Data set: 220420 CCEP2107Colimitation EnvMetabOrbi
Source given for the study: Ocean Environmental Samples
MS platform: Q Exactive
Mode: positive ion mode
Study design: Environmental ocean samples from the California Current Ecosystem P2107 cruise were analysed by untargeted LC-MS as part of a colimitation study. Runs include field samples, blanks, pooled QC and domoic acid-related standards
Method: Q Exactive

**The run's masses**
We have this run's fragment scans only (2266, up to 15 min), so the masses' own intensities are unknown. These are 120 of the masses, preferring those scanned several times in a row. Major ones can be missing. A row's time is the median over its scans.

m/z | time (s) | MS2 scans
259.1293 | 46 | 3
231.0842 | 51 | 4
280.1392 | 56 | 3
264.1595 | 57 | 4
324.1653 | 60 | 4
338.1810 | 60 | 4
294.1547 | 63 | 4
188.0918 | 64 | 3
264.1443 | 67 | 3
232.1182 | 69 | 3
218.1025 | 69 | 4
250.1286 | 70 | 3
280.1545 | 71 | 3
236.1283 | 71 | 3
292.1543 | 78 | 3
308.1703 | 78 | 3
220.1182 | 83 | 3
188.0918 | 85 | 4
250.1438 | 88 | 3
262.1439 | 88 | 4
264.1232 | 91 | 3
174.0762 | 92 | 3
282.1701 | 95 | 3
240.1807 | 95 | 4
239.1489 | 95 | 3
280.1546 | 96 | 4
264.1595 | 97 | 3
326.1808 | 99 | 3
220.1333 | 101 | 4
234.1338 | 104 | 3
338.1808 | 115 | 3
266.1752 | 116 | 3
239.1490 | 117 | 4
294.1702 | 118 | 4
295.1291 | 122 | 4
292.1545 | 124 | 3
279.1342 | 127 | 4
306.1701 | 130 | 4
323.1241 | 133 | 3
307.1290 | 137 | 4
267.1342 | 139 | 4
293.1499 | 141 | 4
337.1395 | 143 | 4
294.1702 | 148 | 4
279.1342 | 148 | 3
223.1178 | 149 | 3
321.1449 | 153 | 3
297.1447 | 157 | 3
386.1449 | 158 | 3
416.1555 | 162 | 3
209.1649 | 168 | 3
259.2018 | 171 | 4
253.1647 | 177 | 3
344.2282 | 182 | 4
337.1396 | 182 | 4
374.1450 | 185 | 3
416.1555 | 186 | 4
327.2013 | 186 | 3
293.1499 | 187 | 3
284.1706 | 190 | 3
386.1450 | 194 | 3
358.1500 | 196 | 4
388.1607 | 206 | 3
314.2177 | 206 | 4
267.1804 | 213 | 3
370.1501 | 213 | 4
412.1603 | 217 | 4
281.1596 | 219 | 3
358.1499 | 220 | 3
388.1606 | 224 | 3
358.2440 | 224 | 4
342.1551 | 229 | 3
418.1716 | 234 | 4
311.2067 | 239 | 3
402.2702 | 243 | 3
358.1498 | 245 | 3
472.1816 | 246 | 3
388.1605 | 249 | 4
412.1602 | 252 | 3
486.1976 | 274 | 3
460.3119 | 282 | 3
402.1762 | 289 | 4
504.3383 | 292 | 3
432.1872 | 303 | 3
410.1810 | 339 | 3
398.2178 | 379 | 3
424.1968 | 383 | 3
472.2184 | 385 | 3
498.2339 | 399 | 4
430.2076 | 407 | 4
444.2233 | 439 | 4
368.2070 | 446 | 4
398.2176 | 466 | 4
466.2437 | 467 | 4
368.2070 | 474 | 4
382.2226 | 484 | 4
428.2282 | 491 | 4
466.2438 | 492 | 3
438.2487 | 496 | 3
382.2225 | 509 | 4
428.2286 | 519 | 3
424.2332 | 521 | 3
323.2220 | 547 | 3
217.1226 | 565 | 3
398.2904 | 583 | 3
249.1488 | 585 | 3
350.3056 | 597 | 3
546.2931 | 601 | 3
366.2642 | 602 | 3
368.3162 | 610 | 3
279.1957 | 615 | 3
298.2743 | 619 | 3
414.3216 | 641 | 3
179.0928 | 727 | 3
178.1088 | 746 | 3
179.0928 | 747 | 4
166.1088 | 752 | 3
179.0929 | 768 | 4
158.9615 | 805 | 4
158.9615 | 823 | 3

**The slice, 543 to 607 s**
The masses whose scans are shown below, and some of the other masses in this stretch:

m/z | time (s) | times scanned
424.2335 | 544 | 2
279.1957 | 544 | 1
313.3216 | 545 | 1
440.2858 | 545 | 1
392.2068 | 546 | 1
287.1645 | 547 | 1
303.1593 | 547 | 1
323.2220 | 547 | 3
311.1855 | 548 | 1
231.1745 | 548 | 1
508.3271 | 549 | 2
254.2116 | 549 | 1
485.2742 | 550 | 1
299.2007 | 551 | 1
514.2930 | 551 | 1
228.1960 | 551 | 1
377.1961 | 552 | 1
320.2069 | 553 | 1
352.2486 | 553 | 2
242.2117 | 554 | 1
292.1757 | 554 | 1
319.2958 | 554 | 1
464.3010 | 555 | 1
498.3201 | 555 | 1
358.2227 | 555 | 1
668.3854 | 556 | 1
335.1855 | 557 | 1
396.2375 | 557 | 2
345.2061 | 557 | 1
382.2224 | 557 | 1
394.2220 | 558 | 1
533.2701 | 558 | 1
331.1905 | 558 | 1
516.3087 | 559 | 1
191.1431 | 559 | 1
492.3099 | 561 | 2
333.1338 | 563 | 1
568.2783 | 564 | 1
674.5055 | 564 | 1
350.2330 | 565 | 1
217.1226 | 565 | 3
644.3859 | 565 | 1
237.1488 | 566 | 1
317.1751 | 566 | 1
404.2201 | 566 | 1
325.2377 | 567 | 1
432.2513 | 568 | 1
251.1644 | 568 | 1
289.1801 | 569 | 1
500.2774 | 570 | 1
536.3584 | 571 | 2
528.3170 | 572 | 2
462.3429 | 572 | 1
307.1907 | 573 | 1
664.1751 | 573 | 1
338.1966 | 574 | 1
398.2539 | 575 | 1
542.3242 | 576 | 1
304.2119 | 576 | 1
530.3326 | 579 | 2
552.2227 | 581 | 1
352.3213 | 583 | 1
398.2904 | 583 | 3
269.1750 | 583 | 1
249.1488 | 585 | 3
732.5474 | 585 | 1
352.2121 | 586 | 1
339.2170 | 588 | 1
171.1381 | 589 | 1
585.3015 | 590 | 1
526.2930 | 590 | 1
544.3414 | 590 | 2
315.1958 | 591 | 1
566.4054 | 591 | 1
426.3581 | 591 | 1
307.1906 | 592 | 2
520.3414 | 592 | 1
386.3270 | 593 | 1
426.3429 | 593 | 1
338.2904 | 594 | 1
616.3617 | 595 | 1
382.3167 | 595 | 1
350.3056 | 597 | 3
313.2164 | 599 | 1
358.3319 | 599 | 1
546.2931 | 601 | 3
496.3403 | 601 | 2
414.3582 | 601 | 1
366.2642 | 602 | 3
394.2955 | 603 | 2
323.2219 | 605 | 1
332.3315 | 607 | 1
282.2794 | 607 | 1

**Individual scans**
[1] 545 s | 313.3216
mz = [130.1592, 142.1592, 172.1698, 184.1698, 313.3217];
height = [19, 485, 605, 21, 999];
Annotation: Likely formula C19H40N2O ([M+H]+, ion C19H41N2O+). Confidence 1.00.
Possible structures for C19H40N2O [M+H]+ (probability):
- 0.10 CCCCCCCCNCCC(=O)NCCCCCCCC (in silico)
- 0.90 other
Assigned peaks:
- 142.1592 C9H20N+ (loss of C10H21NO)
- 172.1698 C10H22NO+ (loss of C9H19N)
- 313.3217 C19H41N2O+ (precursor)

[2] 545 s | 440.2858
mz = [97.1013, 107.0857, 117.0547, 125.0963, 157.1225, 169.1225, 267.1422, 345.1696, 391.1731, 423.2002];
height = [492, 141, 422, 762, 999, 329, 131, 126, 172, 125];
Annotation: Likely formula C20H38O9 ([M+NH4]+, ion C20H42NO9+). Confidence 0.99.
Assigned peaks:
- 97.1013 C7H13+
- 107.0857 C8H11+
- 117.0547 C5H9O3+
- 125.0963 C8H13O+
- 157.1225 C9H17O2+
- 169.1225 C10H17O2+

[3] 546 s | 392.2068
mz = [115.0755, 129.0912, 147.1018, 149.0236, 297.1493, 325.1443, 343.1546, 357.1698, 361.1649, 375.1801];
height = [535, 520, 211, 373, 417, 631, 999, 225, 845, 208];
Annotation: The ion is C21H30NO6+. Confidence 1.00.
Assigned peaks:
- 115.0755 C6H11O2+
- 129.0912 C7H13O2+
- 147.1018 C7H15O3+
- 149.0236 C8H5O3+
- 297.1493 C19H21O3+
- 325.1443 C20H21O4+
- 343.1546 C20H23O5+
- 357.1698 C21H25O5+ (loss of H2O + NH3)
- 361.1649 C20H25O6+ (loss of CH5N)
- 375.1801 C21H27O6+ (loss of NH3)

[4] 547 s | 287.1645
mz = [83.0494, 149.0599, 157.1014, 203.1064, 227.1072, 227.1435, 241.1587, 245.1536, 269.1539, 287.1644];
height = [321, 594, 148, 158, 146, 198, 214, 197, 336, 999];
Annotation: The ion is C18H23O3+. Confidence 1.00.
Assigned peaks:
- 83.0494 C5H7O+
- 149.0599 C9H9O2+ (loss of C9H14O)
- 157.1014 C12H13+ (loss of C6H10O3)
- 203.1064 C13H15O2+ (loss of C5H8O)
- 227.1072 C15H15O2+ (loss of C3H8O)
- 227.1435 C16H19O+ (loss of C2H4O2)
- 241.1587 C17H21O+ (loss of CH2O2)
- 245.1536 C16H21O2+ (loss of C2H2O)
- 269.1539 C18H21O2+ (loss of H2O)
- 287.1644 C18H23O3+ (precursor)

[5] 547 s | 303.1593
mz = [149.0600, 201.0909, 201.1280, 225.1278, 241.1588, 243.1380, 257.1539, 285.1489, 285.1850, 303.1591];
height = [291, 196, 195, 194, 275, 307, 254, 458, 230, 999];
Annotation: The ion is C18H23O4+. Confidence 1.00.
Assigned peaks:
- 149.0600 C9H9O2+ (loss of C9H14O2)
- 201.0909 C13H13O2+ (loss of C5H10O2)
- 201.1280 C14H17O+ (loss of C4H6O3)
- 225.1278 C16H17O+ (loss of C2H6O3)
- 241.1588 C17H21O+ (loss of CH2O3)
- 243.1380 C16H19O2+ (loss of C2H4O2)
- 257.1539 C17H21O2+ (loss of CH2O2)
- 285.1489 C18H21O3+ (loss of H2O)
- 303.1591 C18H23O4+ (precursor)

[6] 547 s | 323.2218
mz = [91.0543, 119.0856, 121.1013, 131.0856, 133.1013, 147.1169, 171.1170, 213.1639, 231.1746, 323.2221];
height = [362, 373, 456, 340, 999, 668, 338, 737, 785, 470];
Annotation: The ion is C19H31O4+. Confidence 1.00.
Assigned peaks:
- 91.0543 C7H7+
- 119.0856 C9H11+
- 121.1013 C9H13+
- 131.0856 C10H11+ (loss of C9H20O4)
- 133.1013 C10H13+ (loss of C9H18O4)
- 147.1169 C11H15+ (loss of C8H16O4)
- 171.1170 C13H15+
- 213.1639 C16H21+
- 231.1746 C16H23O+ (loss of C3H8O3)
- 323.2221 C19H31O4+ (precursor)

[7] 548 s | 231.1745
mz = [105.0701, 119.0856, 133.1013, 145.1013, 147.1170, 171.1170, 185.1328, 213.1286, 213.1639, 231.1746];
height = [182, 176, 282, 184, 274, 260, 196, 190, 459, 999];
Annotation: The ion is C16H23O+. Confidence 1.00.
Assigned peaks:
- 105.0701 C8H9+ (loss of C8H14O)
- 119.0856 C9H11+ (loss of C7H12O)
- 133.1013 C10H13+ (loss of C6H10O)
- 145.1013 C11H13+ (loss of C5H10O)
- 147.1170 C11H15+ (loss of C5H8O)
- 171.1170 C13H15+ (loss of C3H8O)
- 185.1328 C14H17+ (loss of C2H6O)
- 213.1639 C16H21+ (loss of H2O)
- 231.1746 C16H23O+ (precursor)

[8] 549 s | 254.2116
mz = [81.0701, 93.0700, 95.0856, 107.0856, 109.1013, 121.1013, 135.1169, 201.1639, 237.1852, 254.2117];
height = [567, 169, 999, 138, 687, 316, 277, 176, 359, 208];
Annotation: The ion is C15H28NO2+. Confidence 0.97.
Assigned peaks:
- 81.0701 C6H9+ (loss of C9H19NO2)
- 93.0700 C7H9+ (loss of C8H19NO2)
- 95.0856 C7H11+ (loss of C8H17NO2)
- 107.0856 C8H11+ (loss of C7H17NO2)
- 109.1013 C8H13+ (loss of C7H15NO2)
- 121.1013 C9H13+ (loss of C6H15NO2)
- 135.1169 C10H15+ (loss of C5H13NO2)
- 201.1639 C15H21+ (loss of 2 H2O + NH3)
- 237.1852 C15H25O2+ (loss of NH3)
- 254.2117 C15H28NO2+ (precursor)

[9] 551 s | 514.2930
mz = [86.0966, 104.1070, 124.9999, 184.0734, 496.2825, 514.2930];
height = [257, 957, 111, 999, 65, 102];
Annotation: Fragments are those of a lysophosphatidylcholine. Mass fits LPC 18:5, C26H44NO7P, as [M+H]+.
Assigned peaks:
- 86.0966 C5H12N+
- 104.1070 C5H14NO+
- 124.9999 C2H6O4P+
- 184.0734 C5H15NO4P+
- 496.2825 C26H43NO6P+ (loss of H2O)
- 514.2930 C26H45NO7P+ (precursor)

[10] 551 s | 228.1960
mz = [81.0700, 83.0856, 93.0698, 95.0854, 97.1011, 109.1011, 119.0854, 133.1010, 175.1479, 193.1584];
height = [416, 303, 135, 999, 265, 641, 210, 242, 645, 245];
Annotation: The ion is C13H26NO2+. Confidence 1.00.
Assigned peaks:
- 81.0700 C6H9+ (loss of C7H17NO2)
- 83.0856 C6H11+ (loss of C7H15NO2)
- 93.0698 C7H9+
- 95.0854 C7H11+ (loss of C6H15NO2)
- 97.1011 C7H13+ (loss of C6H13NO2)
- 109.1011 C8H13+ (loss of C5H13NO2)
- 119.0854 C9H11+
- 133.1010 C10H13+
- 175.1479 C13H19+ (loss of 2 H2O + NH3)
- 193.1584 C13H21O+ (loss of H2O + NH3)

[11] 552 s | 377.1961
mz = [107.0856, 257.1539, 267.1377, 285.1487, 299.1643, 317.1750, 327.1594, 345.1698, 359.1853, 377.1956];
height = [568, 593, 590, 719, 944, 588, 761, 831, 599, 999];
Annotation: The ion is C21H29O6+. Confidence 1.00.
Assigned peaks:
- 107.0856 C8H11+
- 257.1539 C17H21O2+ (loss of C4H8O4)
- 267.1377 C18H19O2+
- 285.1487 C18H21O3+ (loss of C3H8O3)
- 299.1643 C19H23O3+ (loss of C2H6O3)
- 317.1750 C19H25O4+ (loss of C2H4O2)
- 327.1594 C20H23O4+
- 345.1698 C20H25O5+ (loss of CH4O)
- 359.1853 C21H27O5+ (loss of H2O)
- 377.1956 C21H29O6+ (precursor)

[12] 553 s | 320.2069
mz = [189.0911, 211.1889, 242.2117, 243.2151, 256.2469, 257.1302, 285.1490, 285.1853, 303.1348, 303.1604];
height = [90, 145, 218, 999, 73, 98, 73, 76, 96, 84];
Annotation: Tentative composition C15H30NO6+. The call may need more than this one scan. Much of the strong signal is not assigned to this ion.

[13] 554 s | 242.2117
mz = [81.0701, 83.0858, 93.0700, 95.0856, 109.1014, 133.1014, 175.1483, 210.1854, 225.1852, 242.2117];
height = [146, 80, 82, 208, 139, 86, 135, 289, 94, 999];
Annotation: The ion is C14H28NO2+. Confidence 1.00.
Assigned peaks:
- 81.0701 C6H9+ (loss of C8H19NO2)
- 83.0858 C6H11+ (loss of C8H17NO2)
- 93.0700 C7H9+
- 95.0856 C7H11+ (loss of C7H17NO2)
- 109.1014 C8H13+ (loss of C6H15NO2)
- 133.1014 C10H13+
- 175.1483 C13H19+
- 210.1854 C13H24NO+ (loss of CH4O)
- 225.1852 C14H25O2+ (loss of NH3)
- 242.2117 C14H28NO2+ (precursor)

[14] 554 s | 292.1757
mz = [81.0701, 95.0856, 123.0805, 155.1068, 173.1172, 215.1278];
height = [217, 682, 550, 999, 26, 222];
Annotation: The ion is C13H26NO6+. Confidence 1.00.
Assigned peaks:
- 81.0701 C6H9+
- 95.0856 C7H11+ (loss of C6H15NO6)
- 123.0805 C8H11O+
- 155.1068 C9H15O2+ (loss of C4H11NO4)
- 215.1278 C11H19O4+ (loss of C2H7NO2)

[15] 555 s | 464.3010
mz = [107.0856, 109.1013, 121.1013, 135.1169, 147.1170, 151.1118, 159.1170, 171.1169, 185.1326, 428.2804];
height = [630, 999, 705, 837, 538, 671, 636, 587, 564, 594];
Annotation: The ion is C26H42NO6+. Confidence 1.00.
Assigned peaks:
- 107.0856 C8H11+
- 109.1013 C8H13+
- 121.1013 C9H13+
- 135.1169 C10H15+
- 147.1170 C11H15+
- 151.1118 C10H15O+
- 159.1170 C12H15+
- 171.1169 C13H15+
- 185.1326 C14H17+
- 428.2804 C26H38NO4+ (loss of 2 H2O)

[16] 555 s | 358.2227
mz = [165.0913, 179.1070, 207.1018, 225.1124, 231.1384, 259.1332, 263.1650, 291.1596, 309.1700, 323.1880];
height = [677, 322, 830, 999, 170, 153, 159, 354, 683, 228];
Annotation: Likely formula C18H28O6 ([M+NH4]+, ion C18H32NO6+). Confidence 0.97.
Assigned peaks:
- 165.0913 C10H13O2+ (loss of C8H19NO4)
- 179.1070 C11H15O2+ (loss of C7H17NO4)
- 225.1124 C12H17O4+ (loss of C6H15NO2)
- 231.1384 C15H19O2+
- 259.1332 C16H19O3+
- 263.1650 C16H23O3+
- 291.1596 C17H23O4+
- 309.1700 C17H25O5+

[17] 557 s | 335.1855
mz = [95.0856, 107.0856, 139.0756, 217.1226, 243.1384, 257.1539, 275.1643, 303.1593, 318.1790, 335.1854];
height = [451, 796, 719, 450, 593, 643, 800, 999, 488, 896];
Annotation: The ion is C19H27O5+. Confidence 1.00.
Assigned peaks:
- 95.0856 C7H11+
- 107.0856 C8H11+
- 139.0756 C8H11O2+ (loss of C11H16O3)
- 217.1226 C14H17O2+ (loss of C5H10O3)
- 243.1384 C16H19O2+ (loss of C3H8O3)
- 257.1539 C17H21O2+ (loss of C2H6O3)
- 275.1643 C17H23O3+ (loss of C2H4O2)
- 303.1593 C18H23O4+ (loss of CH4O)
- 335.1854 C19H27O5+ (precursor)

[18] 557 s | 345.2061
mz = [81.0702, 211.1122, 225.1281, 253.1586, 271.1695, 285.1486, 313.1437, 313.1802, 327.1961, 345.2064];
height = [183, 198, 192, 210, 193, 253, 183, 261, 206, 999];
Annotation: The ion is C21H29O4+. Confidence 1.00.
Assigned peaks:
- 81.0702 C6H9+
- 211.1122 C15H15O+ (loss of C6H14O3)
- 225.1281 C16H17O+ (loss of C5H12O3)
- 253.1586 C18H21O+ (loss of C3H8O3)
- 271.1695 C18H23O2+ (loss of C3H6O2)
- 285.1486 C18H21O3+ (loss of C3H8O)
- 313.1802 C20H25O3+ (loss of CH4O)
- 327.1961 C21H27O3+ (loss of H2O)
- 345.2064 C21H29O4+ (precursor)

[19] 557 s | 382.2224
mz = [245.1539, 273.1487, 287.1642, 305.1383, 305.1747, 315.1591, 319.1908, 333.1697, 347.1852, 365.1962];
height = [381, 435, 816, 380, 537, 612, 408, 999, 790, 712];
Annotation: Likely formula C20H28O6 ([M+NH4]+, ion C20H32NO6+). Confidence 0.97.
Assigned peaks:
- 245.1539 C16H21O2+ (loss of C4H11NO4)
- 273.1487 C17H21O3+
- 287.1642 C18H23O3+
- 305.1383 C17H21O5+
- 305.1747 C18H25O4+ (loss of C2H7NO2)
- 315.1591 C19H23O4+
- 319.1908 C19H27O4+ (loss of CH5NO2)
- 333.1697 C19H25O5+
- 347.1852 C20H27O5+ (loss of H2O + NH3)
- 365.1962 C20H29O6+ (loss of NH3)

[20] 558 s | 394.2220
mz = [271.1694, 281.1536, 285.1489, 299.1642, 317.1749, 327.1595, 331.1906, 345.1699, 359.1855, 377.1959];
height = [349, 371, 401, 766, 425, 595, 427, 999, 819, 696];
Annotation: Likely formula C21H28O6 ([M+NH4]+, ion C21H32NO6+). Confidence 0.97.
Assigned peaks:
- 271.1694 C18H23O2+ (loss of C3H9NO4)
- 281.1536 C19H21O2+
- 285.1489 C18H21O3+
- 299.1642 C19H23O3+
- 317.1749 C19H25O4+ (loss of C2H7NO2)
- 327.1595 C20H23O4+
- 331.1906 C20H27O4+ (loss of CH5NO2)
- 345.1699 C20H25O5+
- 359.1855 C21H27O5+ (loss of H2O + NH3)
- 377.1959 C21H29O6+ (loss of NH3)

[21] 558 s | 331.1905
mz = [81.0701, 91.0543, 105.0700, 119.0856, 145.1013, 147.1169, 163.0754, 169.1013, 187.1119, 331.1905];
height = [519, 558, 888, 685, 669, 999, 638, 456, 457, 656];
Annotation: The ion is C20H27O4+. Confidence 1.00.
Assigned peaks:
- 81.0701 C6H9+
- 91.0543 C7H7+
- 105.0700 C8H9+
- 119.0856 C9H11+
- 145.1013 C11H13+ (loss of C9H14O4)
- 147.1169 C11H15+ (loss of C9H12O4)
- 163.0754 C10H11O2+ (loss of C10H16O2)
- 169.1013 C13H13+ (loss of C7H14O4)
- 187.1119 C13H15O+ (loss of C7H12O3)
- 331.1905 C20H27O4+ (precursor)

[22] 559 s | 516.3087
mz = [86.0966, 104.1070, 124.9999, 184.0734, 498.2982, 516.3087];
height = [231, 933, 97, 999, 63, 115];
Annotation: lysophosphatidylcholine; LPC 18:4; C26H46NO7P; [M+H]+.
Assigned peaks:
- 86.0966 C5H12N+
- 104.1070 C5H14NO+
- 124.9999 C2H6O4P+
- 184.0734 C5H15NO4P+
- 498.2982 C26H45NO6P+ (loss of H2O)
- 516.3087 C26H47NO7P+ (precursor)

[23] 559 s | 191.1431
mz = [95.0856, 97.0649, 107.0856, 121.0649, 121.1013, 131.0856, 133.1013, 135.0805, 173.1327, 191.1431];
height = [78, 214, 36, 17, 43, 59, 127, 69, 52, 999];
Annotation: Likely formula C13H18O ([M+H]+, ion C13H19O+). Confidence 0.89.
Possible structures for C13H18O [M+H]+ (probability):
- 0.11 4a,5,6-trimethyl-3,4,5,6-tetrahydronaphthalen-2-one, CC1C=CC2=CC(=O)CCC2(C)C1C
- 0.11 4a,6,6-trimethyl-4,5-dihydro-3H-naphthalen-2-one, CC1(C)C=CC2=CC(=O)CCC2(C)C1
- 0.78 other
Assigned peaks:
- 95.0856 C7H11+ (loss of C6H8O)
- 97.0649 C6H9O+ (loss of C7H10)
- 107.0856 C8H11+ (loss of C5H8O)
- 121.0649 C8H9O+ (loss of C5H10)
- 121.1013 C9H13+ (loss of C4H6O)
- 131.0856 C10H11+ (loss of C3H8O)
- 133.1013 C10H13+ (loss of C3H6O)
- 135.0805 C9H11O+ (loss of C4H8)
- 173.1327 C13H17+ (loss of H2O)
- 191.1431 C13H19O+ (precursor)

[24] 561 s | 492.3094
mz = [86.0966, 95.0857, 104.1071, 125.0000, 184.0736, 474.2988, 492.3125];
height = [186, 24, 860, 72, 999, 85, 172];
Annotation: [M+H]+ of LPC 16:2, C24H46NO7P (rule-based lipid annotation).
Assigned peaks:
- 86.0966 C5H12N+
- 104.1071 C5H14NO+
- 125.0000 C2H6O4P+
- 184.0736 C5H15NO4P+
- 474.2988 C24H45NO6P+ (loss of H2O)
- 492.3125 C24H47NO7P+ (precursor)

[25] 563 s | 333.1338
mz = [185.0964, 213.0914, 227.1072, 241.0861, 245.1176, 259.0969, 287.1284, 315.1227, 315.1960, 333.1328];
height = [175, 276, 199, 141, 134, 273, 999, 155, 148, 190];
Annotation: Likely formula C18H20O6 ([M+H]+, ion C18H21O6+). Confidence 0.86.
Assigned peaks:
- 185.0964 C13H13O+ (loss of C5H8O5)
- 213.0914 C14H13O2+ (loss of C4H8O4)
- 227.1072 C15H15O2+ (loss of C3H6O4)
- 241.0861 C15H13O3+ (loss of C3H8O3)
- 245.1176 C15H17O3+ (loss of C3H4O3)
- 259.0969 C15H15O4+ (loss of C3H6O2)
- 287.1284 C17H19O4+ (loss of CH2O2)
- 315.1227 C18H19O5+ (loss of H2O)
- 333.1328 C18H21O6+ (precursor)

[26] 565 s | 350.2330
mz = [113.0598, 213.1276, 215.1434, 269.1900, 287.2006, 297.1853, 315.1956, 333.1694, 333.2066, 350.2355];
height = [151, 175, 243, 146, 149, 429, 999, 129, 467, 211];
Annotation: Likely formula C20H28O4 ([M+NH4]+, ion C20H32NO4+). Confidence 0.98.
Assigned peaks:
- 113.0598 C6H9O2+
- 215.1434 C15H19O+ (loss of C5H13NO3)
- 269.1900 C19H25O+
- 287.2006 C19H27O2+ (loss of CH5NO2)
- 297.1853 C20H25O2+ (loss of 2 H2O + NH3)
- 315.1956 C20H27O3+ (loss of H2O + NH3)
- 333.2066 C20H29O4+ (loss of NH3)
- 350.2355 C20H32NO4+ (precursor)

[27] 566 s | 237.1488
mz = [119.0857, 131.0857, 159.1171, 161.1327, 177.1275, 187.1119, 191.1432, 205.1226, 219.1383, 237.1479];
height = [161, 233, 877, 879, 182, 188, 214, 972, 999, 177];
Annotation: Likely formula C14H20O3 ([M+H]+, ion C14H21O3+). Confidence 0.90.
Assigned peaks:
- 119.0857 C9H11+ (loss of C5H10O3)
- 131.0857 C10H11+ (loss of C4H10O3)
- 159.1171 C12H15+ (loss of C2H6O3)
- 161.1327 C12H17+ (loss of C2H4O3)
- 177.1275 C12H17O+ (loss of C2H4O2)
- 187.1119 C13H15O+
- 191.1432 C13H19O+ (loss of CH2O2)
- 205.1226 C13H17O2+ (loss of CH4O)
- 219.1383 C14H19O2+ (loss of H2O)
- 237.1479 C14H21O3+ (precursor)

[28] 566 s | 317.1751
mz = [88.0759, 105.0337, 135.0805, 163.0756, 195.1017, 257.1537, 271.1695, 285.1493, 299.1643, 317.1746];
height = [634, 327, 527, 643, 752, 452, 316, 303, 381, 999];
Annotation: The ion is C19H25O4+. Confidence 1.00.
Assigned peaks:
- 105.0337 C7H5O+
- 135.0805 C9H11O+ (loss of C10H14O3)
- 163.0756 C10H11O2+ (loss of C9H14O2)
- 195.1017 C11H15O3+ (loss of C8H10O)
- 257.1537 C17H21O2+ (loss of C2H4O2)
- 271.1695 C18H23O2+ (loss of CH2O2)
- 285.1493 C18H21O3+ (loss of CH4O)
- 299.1643 C19H23O3+ (loss of H2O)
- 317.1746 C19H25O4+ (precursor)

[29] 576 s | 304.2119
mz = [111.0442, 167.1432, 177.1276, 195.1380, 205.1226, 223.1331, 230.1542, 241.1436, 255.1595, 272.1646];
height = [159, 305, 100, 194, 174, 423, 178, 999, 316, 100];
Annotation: Likely formula C15H26O5 ([M+NH4]+, ion C15H30NO5+). Confidence 0.97.
Assigned peaks:
- 111.0442 C6H7O2+
- 167.1432 C11H19O+ (loss of C4H11NO4)
- 177.1276 C12H17O+
- 195.1380 C12H19O2+
- 205.1226 C13H17O2+
- 223.1331 C13H19O3+
- 241.1436 C13H21O4+
- 255.1595 C14H23O4+

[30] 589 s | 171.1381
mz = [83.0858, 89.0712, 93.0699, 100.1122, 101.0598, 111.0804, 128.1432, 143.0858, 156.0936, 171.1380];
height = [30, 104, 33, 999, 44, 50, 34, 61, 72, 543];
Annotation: Likely formula C10H18O2 ([M+H]+, ion C10H19O2+). Much of the strong signal is not assigned to this ion.

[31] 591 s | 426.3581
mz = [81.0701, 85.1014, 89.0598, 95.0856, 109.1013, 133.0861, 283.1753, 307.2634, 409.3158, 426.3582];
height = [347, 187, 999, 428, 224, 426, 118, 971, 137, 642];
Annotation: Tentative composition C25H48NO4+. Confidence 0.89.
Assigned peaks:
- 81.0701 C6H9+
- 85.1014 C6H13+
- 95.0856 C7H11+
- 109.1013 C8H13+
- 307.2634 C20H35O2+ (loss of C5H13NO2)
- 426.3582 C25H48NO4+ (precursor)

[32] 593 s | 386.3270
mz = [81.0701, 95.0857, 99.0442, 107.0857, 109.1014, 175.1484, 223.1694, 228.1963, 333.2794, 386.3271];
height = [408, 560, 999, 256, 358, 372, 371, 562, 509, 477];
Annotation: Tentative composition C22H44NO4+. Confidence 0.75.
Assigned peaks:
- 81.0701 C6H9+
- 95.0857 C7H11+
- 99.0442 C5H7O2+
- 107.0857 C8H11+
- 109.1014 C8H13+
- 175.1484 C13H19+
- 228.1963 C13H26NO2+ (loss of C9H18O2)
- 333.2794 C22H37O2+ (loss of 2 H2O + NH3)
- 386.3271 C22H44NO4+ (precursor)

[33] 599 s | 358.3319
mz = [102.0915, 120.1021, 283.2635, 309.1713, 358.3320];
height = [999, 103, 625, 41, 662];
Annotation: Likely formula C21H43NO3 ([M+H]+, ion C21H44NO3+). Confidence 0.91. Class: Fatty Acyls.
Assigned peaks:
- 102.0915 C5H12NO+
- 120.1021 C5H14NO2+
- 283.2635 C18H35O2+ (loss of C3H9NO)
- 358.3320 C21H44NO3+ (precursor)

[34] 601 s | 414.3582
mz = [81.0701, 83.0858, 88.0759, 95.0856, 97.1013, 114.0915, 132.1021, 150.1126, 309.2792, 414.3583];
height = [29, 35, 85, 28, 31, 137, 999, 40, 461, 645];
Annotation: The ion is C24H48NO4+. Confidence 1.00.
Assigned peaks:
- 88.0759 C4H10NO+
- 114.0915 C6H12NO+
- 132.1021 C6H14NO2+
- 150.1126 C6H16NO3+
- 309.2792 C20H37O2+ (loss of C4H11NO2)
- 414.3583 C24H48NO4+ (precursor)

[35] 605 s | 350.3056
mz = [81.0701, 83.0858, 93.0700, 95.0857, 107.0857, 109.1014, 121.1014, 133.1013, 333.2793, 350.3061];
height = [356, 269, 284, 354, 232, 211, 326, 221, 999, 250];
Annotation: The ion is C22H40NO2+. Confidence 1.00.
Assigned peaks:
- 81.0701 C6H9+
- 83.0858 C6H11+
- 93.0700 C7H9+
- 95.0857 C7H11+
- 107.0857 C8H11+
- 109.1014 C8H13+
- 121.1014 C9H13+
- 133.1013 C10H13+
- 333.2793 C22H37O2+ (loss of NH3)
- 350.3061 C22H40NO2+ (precursor)

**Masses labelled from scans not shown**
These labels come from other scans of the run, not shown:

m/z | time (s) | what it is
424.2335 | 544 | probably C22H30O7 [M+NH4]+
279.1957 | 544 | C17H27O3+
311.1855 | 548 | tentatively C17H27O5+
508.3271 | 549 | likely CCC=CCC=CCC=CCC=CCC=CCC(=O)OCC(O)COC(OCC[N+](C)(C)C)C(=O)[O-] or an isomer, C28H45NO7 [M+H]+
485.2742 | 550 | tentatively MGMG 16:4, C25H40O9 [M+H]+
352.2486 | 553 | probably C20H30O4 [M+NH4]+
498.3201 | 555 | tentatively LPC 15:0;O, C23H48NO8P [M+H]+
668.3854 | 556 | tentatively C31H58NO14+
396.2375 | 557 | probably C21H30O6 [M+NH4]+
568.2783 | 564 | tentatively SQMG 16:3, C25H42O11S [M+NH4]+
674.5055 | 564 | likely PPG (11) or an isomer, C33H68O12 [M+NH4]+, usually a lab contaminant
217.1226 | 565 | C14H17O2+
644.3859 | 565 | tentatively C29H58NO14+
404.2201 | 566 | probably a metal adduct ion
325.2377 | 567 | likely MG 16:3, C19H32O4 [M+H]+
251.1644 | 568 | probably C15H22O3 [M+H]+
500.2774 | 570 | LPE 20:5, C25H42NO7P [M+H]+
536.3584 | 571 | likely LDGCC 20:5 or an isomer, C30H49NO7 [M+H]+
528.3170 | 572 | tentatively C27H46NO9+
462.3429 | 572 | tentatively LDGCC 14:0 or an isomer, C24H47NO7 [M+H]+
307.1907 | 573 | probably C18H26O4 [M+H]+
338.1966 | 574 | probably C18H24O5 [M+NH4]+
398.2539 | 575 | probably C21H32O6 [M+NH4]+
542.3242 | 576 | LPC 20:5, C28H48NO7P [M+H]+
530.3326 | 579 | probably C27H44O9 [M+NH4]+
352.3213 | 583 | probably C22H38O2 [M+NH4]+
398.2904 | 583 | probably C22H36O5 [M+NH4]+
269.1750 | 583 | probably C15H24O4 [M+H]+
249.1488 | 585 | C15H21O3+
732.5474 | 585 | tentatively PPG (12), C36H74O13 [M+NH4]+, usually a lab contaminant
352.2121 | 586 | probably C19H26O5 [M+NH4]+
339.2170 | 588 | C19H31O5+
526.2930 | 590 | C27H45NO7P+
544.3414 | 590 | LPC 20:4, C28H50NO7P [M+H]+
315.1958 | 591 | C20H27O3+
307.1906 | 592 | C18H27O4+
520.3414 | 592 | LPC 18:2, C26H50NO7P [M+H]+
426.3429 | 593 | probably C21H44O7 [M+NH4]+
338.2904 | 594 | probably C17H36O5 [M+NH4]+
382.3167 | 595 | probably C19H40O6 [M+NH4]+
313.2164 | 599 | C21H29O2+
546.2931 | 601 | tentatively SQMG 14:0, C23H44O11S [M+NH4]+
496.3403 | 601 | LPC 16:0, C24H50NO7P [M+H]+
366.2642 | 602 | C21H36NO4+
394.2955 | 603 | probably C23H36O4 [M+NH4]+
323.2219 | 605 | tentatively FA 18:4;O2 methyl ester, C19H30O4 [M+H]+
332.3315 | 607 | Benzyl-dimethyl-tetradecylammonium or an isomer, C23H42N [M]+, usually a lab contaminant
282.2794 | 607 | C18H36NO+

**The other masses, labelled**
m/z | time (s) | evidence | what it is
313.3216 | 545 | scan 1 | probably C19H40N2O [M+H]+
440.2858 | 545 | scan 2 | probably C20H38O9 [M+NH4]+
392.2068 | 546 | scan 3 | C21H30NO6+
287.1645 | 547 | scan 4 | C18H23O3+
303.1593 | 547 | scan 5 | C18H23O4+
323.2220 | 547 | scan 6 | C19H31O4+
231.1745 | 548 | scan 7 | C16H23O+
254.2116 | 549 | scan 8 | C15H28NO2+
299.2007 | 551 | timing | probably [M+H-2H2O]+ of the molecule that gives 352.2486 (C20H30O4)
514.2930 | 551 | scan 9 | LPC 18:5, C26H44NO7P [M+H]+
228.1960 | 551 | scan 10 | C13H26NO2+
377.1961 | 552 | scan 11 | C21H29O6+
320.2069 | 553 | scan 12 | tentatively C15H30NO6+ (the spectrum may be mixed)
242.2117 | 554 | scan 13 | C14H28NO2+
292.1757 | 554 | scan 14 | C13H26NO6+
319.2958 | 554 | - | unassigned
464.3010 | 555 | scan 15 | C26H42NO6+
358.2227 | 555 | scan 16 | probably C18H28O6 [M+NH4]+
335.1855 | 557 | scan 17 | C19H27O5+
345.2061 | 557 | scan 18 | C21H29O4+
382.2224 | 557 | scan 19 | probably C20H28O6 [M+NH4]+
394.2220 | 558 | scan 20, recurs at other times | probably C21H28O6 [M+NH4]+ (perhaps background, or a peak's tail)
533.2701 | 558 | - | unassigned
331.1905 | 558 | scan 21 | C20H27O4+
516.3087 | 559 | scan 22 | LPC 18:4, C26H46NO7P [M+H]+
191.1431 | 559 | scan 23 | probably C13H18O [M+H]+
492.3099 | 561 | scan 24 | LPC 16:2, C24H46NO7P [M+H]+
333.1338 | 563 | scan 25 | probably C18H20O6 [M+H]+
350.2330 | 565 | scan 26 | probably C20H28O4 [M+NH4]+
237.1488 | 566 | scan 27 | probably C14H20O3 [M+H]+
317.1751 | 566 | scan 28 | C19H25O4+
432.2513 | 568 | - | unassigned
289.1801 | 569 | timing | probably [M+H-H2O]+ of the molecule that gives 307.1907 (C18H26O4)
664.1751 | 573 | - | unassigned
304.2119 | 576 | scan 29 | probably C15H26O5 [M+NH4]+
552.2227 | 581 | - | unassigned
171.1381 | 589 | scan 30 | probably C10H18O2 [M+H]+ (the spectrum may be mixed)
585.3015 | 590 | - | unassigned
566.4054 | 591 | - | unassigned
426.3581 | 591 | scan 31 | tentatively C25H48NO4+
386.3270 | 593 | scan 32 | tentatively C22H44NO4+
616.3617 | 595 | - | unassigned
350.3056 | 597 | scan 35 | C22H40NO2+
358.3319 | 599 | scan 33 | probably C21H43NO3 [M+H]+
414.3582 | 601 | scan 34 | C24H48NO4+

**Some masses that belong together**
- At 553 s, 2 masses probably come from one molecule, C20H30O4: 352.2486 [M+NH4]+ and 299.2007 [M+H-2H2O]+.
- At 573 s, 2 masses probably come from one molecule, C18H26O4: 307.1907 [M+H]+ and 289.1801 [M+H-H2O]+.